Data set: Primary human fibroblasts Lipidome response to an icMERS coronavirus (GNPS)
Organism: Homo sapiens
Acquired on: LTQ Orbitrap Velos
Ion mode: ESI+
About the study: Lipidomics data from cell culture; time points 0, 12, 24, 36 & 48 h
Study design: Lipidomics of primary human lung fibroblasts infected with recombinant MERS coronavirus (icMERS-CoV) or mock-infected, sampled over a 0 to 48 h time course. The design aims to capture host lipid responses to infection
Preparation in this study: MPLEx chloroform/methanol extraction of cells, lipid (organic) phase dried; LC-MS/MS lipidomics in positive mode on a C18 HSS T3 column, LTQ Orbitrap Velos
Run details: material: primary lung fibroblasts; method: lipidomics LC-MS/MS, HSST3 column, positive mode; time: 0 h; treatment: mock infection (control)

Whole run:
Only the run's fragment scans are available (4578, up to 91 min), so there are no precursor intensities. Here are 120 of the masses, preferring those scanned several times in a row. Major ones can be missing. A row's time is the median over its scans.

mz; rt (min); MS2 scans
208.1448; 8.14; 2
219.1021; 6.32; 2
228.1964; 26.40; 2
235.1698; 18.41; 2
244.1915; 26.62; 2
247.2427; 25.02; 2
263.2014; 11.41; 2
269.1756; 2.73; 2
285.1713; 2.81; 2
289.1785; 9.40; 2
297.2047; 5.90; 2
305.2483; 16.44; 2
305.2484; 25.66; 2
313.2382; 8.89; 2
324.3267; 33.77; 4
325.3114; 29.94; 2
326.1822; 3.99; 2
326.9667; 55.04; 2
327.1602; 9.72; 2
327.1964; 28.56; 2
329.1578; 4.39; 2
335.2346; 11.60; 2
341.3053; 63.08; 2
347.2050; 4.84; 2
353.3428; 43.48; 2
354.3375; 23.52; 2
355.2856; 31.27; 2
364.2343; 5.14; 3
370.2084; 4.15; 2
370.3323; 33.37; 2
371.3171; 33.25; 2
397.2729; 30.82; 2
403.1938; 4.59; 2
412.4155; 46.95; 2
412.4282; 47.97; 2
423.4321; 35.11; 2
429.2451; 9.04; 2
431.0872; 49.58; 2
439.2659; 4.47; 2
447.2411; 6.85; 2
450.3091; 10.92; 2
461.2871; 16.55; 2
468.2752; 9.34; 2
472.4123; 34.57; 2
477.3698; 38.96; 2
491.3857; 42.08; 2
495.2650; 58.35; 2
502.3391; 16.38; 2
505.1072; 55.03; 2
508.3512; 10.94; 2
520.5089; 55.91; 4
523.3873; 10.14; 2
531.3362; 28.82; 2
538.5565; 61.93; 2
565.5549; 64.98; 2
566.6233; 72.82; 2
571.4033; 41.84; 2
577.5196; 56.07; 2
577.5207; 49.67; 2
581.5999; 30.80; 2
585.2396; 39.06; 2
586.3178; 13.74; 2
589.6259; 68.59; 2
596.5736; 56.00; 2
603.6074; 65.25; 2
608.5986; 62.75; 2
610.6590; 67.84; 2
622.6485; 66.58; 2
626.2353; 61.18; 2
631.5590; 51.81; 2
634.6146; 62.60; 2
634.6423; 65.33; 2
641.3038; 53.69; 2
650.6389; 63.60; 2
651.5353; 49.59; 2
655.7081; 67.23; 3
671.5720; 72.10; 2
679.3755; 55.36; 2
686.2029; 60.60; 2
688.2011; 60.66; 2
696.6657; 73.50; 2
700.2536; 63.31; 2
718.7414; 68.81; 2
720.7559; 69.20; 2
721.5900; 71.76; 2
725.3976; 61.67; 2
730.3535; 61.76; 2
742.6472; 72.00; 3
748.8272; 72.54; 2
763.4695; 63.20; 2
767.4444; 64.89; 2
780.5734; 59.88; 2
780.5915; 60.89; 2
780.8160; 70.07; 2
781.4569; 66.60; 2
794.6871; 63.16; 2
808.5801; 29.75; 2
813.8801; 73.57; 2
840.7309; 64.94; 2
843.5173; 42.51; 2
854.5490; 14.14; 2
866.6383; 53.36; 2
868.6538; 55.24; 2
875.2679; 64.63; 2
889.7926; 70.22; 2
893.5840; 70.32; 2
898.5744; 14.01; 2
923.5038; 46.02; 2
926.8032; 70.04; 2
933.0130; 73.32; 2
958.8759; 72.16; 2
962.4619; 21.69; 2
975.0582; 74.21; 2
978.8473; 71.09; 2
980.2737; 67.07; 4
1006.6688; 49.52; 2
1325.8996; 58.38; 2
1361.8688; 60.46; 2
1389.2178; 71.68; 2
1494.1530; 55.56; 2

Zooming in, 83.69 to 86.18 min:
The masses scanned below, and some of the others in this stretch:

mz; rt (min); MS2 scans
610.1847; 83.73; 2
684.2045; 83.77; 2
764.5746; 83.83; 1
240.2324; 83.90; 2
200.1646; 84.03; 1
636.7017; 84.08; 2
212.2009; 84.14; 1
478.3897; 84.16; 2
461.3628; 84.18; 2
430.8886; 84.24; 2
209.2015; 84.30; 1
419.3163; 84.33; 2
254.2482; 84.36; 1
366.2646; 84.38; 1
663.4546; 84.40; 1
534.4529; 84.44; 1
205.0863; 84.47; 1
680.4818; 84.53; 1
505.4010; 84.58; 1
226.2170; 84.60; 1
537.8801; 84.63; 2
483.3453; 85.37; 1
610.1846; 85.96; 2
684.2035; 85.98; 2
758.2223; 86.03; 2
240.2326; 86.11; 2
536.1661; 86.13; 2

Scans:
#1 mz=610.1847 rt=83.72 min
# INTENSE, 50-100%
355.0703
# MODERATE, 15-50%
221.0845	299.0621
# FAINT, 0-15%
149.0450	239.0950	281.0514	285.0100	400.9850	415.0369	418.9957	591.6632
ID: Likely siloxane background ion.

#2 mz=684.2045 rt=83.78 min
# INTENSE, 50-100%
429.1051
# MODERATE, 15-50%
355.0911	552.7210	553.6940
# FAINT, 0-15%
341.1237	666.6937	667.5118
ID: Likely siloxane background ion. This scan alone may not settle the call.

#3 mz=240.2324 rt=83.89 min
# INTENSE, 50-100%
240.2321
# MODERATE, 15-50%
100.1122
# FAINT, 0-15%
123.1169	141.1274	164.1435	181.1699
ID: Best ion formula, uncertain: C15H30NO+.
Peak formulas, by exact mass: 240.2321: C15H30NO+ (precursor); 141.1274: C9H17O+; 123.1169: C9H15+; 100.1122: C6H14N+

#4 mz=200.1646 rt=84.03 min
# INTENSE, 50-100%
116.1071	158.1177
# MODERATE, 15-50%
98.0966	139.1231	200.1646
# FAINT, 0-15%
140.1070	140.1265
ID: Likely formula C11H21NO2 ([M+H]+, ion C11H22NO2+).
Peak formulas, by exact mass: 200.1646: C11H22NO2+ (precursor); 158.1177: C8H16NO2+; 140.1070: C8H14NO+; 116.1071: C6H14NO+; 98.0966: C6H12N+

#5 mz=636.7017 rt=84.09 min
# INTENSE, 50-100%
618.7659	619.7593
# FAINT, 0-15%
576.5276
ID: Best ion formula, uncertain: C43H90NO+.

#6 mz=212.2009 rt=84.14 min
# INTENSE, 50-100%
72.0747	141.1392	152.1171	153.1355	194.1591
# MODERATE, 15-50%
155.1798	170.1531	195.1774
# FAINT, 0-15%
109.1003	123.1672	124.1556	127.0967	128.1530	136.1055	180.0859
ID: Best ion formula, uncertain: C13H26NO+. Some main peaks are unassigned, so the spectrum may be mixed.

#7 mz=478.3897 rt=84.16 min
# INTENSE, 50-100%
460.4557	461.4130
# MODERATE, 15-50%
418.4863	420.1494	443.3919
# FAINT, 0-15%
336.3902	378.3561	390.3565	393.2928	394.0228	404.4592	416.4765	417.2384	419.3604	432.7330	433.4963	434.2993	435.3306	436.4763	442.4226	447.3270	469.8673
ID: Best ion formula, uncertain: C29H52NO4+. This scan alone may not settle the call. Some main peaks are unassigned, so the spectrum may be mixed.

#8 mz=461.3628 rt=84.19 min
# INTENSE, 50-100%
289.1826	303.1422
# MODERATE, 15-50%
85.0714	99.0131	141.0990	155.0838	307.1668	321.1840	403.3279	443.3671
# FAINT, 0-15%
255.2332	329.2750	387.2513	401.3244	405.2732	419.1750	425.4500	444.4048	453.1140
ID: Best ion formula, uncertain: C29H49O4+. This scan alone may not settle the call. Some main peaks are unassigned, so the spectrum may be mixed.

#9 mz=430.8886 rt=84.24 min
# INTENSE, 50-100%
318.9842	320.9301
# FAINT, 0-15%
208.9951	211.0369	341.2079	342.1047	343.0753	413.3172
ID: Likely inorganic or metal-containing ion. This scan alone may not settle the call.

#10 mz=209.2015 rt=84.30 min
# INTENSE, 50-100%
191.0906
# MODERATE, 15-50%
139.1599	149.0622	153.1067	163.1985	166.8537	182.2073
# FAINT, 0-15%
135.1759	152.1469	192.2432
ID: Composition C13H25N2+; not identified further. This scan alone may not settle the call. Some main peaks are unassigned, so the spectrum may be mixed.

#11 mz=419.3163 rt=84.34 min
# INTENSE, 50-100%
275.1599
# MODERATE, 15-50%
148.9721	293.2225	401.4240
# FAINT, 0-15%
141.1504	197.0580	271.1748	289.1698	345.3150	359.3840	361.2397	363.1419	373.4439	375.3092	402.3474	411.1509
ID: Best ion formula, uncertain: C26H43O4+. Some main peaks are unassigned, so the spectrum may be mixed.

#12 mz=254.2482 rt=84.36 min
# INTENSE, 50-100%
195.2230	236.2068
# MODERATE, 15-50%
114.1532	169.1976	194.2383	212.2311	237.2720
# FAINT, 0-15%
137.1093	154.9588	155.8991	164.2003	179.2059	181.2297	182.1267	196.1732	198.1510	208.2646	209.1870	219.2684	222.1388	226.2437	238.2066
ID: Best ion formula, uncertain: C16H32NO+. This scan alone may not settle the call. Some main peaks are unassigned, so the spectrum may be mixed.

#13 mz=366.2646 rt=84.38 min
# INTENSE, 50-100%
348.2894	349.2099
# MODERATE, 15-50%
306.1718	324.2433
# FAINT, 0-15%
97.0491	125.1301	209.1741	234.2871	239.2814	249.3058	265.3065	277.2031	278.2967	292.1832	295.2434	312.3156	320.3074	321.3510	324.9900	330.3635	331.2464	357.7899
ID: Best ion formula, uncertain: C21H36NO4+. This scan alone may not settle the call. Some main peaks are unassigned, so the spectrum may be mixed.

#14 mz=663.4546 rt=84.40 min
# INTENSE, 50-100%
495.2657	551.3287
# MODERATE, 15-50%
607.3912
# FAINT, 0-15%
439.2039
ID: [M+H]+ of C42H63O4P; probably Tris(2,4-di-tert-butylphenyl)phosphate, CC(C)(C)c1ccc(OP(=O)(Oc2ccc(C(C)(C)C)cc2C(C)(C)C)Oc2ccc(C(C)(C)C)cc2C(C)(C)C)c(C(C)(C)C)c1 or a near isomer. Likely class: Organic phosphoric acids and derivatives.
Peak formulas, by exact mass: 607.3912: C38H56O4P+; 551.3287: C34H48O4P+; 495.2657: C30H40O4P+; 439.2039: C26H32O4P+
Possible structures for C42H63O4P [M+H]+ (probability): Tris(2,4-di-tert-butylphenyl)phosphate, CC(C)(C)c1ccc(OP(=O)(Oc2ccc(C(C)(C)C)cc2C(C)(C)C)Oc2ccc(C(C)(C)C)cc2C(C)(C)C)c(C(C)(C)C)c1 (49%); tris(3,5-ditert-butylphenyl) phosphate, CC(C)(C)c1cc(OP(=O)(Oc2cc(C(C)(C)C)cc(C(C)(C)C)c2)Oc2cc(C(C)(C)C)cc(C(C)(C)C)c2)cc(C(C)(C)C)c1 (4%); other (47%)

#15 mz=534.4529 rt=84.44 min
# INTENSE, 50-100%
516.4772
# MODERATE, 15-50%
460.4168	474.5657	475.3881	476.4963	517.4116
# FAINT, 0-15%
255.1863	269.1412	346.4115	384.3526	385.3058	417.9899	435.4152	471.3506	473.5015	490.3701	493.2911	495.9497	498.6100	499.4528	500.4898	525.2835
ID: Best ion formula, uncertain: C33H60NO4+. This scan alone may not settle the call.

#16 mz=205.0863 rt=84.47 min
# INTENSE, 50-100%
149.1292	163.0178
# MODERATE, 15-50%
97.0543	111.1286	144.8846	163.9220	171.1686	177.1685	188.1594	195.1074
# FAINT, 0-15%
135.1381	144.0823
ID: Composition C12H13O3+; not identified further. This scan alone may not settle the call. Some main peaks are unassigned, so the spectrum may be mixed.

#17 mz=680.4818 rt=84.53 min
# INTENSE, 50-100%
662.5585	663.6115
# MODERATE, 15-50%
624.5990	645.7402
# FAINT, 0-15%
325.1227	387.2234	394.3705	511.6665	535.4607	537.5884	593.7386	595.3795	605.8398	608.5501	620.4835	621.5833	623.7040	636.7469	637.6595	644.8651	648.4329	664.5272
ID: Best ion formula, uncertain: C42H67NO4P+. This ion alone may not settle the call. Some main peaks are unassigned, so the spectrum may be mixed.

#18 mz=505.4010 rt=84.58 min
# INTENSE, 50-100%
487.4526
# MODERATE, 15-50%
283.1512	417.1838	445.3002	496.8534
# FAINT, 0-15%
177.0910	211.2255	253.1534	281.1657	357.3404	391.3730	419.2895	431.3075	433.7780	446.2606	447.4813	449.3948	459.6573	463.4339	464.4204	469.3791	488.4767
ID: Best ion formula, uncertain: C30H53N2O4+. This scan alone may not settle the call. Some main peaks are unassigned, so the spectrum may be mixed.

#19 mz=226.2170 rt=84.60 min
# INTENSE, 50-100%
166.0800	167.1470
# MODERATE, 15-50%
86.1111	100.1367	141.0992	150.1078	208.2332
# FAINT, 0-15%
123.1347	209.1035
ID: Best ion formula, uncertain: C14H28NO+. Some main peaks are unassigned, so the spectrum may be mixed.

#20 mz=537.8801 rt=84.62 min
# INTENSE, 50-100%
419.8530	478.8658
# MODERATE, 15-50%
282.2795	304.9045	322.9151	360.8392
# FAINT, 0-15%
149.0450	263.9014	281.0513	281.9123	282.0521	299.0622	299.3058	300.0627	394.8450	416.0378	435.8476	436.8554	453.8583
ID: Likely inorganic or metal-containing ion.

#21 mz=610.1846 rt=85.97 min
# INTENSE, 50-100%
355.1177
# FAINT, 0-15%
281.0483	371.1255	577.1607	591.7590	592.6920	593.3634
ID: Likely siloxane background ion. This scan alone may not settle the call.

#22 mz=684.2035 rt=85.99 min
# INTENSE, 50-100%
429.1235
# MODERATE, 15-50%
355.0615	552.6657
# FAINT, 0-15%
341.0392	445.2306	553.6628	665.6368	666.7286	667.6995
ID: Likely siloxane background ion. This scan alone may not settle the call.

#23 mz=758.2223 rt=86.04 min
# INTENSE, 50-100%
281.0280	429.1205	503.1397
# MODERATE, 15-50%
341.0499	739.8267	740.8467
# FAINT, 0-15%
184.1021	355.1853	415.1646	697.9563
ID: Likely siloxane background ion. This scan alone may not settle the call.

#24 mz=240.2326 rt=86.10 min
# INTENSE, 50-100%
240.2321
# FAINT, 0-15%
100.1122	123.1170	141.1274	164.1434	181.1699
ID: Best ion formula, uncertain: C15H30NO+.
Peak formulas, by exact mass: 240.2321: C15H30NO+ (precursor); 141.1274: C9H17O+; 123.1170: C9H15+; 100.1122: C6H14N+

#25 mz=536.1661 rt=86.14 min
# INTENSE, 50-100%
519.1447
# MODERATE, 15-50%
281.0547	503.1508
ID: Likely siloxane background ion. This scan alone may not settle the call.

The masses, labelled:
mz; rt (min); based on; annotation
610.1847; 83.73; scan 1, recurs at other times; probably a siloxane background ion (perhaps background, or a peak's tail)
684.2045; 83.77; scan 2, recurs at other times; probably a siloxane background ion (perhaps background, or a peak's tail)
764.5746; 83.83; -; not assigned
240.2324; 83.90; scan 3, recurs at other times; tentatively C15H30NO+ (perhaps background, or a peak's tail)
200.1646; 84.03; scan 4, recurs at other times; probably C11H21NO2 [M+H]+ (perhaps background, or a peak's tail)
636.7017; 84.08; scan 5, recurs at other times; tentatively C43H90NO+ (perhaps background, or a peak's tail)
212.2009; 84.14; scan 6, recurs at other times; tentatively C13H26NO+ (the spectrum may be mixed) (perhaps background, or a peak's tail)
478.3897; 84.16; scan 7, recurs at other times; tentatively C29H52NO4+ (the spectrum may be mixed) (perhaps background, or a peak's tail)
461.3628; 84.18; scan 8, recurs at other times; tentatively C29H49O4+ (the spectrum may be mixed) (perhaps background, or a peak's tail)
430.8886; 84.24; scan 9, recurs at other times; probably an inorganic or metal-containing ion (perhaps background, or a peak's tail)
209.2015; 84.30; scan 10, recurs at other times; probably C13H25N2+ (the spectrum may be mixed) (perhaps background, or a peak's tail)
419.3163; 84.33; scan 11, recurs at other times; tentatively C26H43O4+ (the spectrum may be mixed) (perhaps background, or a peak's tail)
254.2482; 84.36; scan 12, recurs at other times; tentatively C16H32NO+ (the spectrum may be mixed) (perhaps background, or a peak's tail)
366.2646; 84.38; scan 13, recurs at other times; tentatively C21H36NO4+ (the spectrum may be mixed) (perhaps background, or a peak's tail)
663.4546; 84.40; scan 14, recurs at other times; likely Tris(2,4-di-tert-butylphenyl)phosphate or an isomer, C42H63O4P [M+H]+, usually a lab contaminant (perhaps background, or a peak's tail)
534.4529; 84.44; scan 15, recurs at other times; tentatively C33H60NO4+ (perhaps background, or a peak's tail)
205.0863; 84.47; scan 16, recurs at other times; probably C12H13O3+ (the spectrum may be mixed) (perhaps background, or a peak's tail)
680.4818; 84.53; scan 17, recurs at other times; tentatively C42H67NO4P+ (the spectrum may be mixed) (perhaps background, or a peak's tail)
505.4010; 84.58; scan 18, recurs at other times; tentatively C30H53N2O4+ (the spectrum may be mixed) (perhaps background, or a peak's tail)
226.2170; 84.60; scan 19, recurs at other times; tentatively C14H28NO+ (the spectrum may be mixed) (perhaps background, or a peak's tail)
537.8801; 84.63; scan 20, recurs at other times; probably an inorganic or metal-containing ion (perhaps background, or a peak's tail)
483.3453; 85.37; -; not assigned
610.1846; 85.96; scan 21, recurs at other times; probably a siloxane background ion (perhaps background, or a peak's tail)
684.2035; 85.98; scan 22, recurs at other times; probably a siloxane background ion (perhaps background, or a peak's tail)
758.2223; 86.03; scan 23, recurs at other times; probably a siloxane background ion (perhaps background, or a peak's tail)
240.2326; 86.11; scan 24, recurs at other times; tentatively C15H30NO+ (perhaps background, or a peak's tail)
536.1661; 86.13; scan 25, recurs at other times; probably a siloxane background ion (perhaps background, or a peak's tail)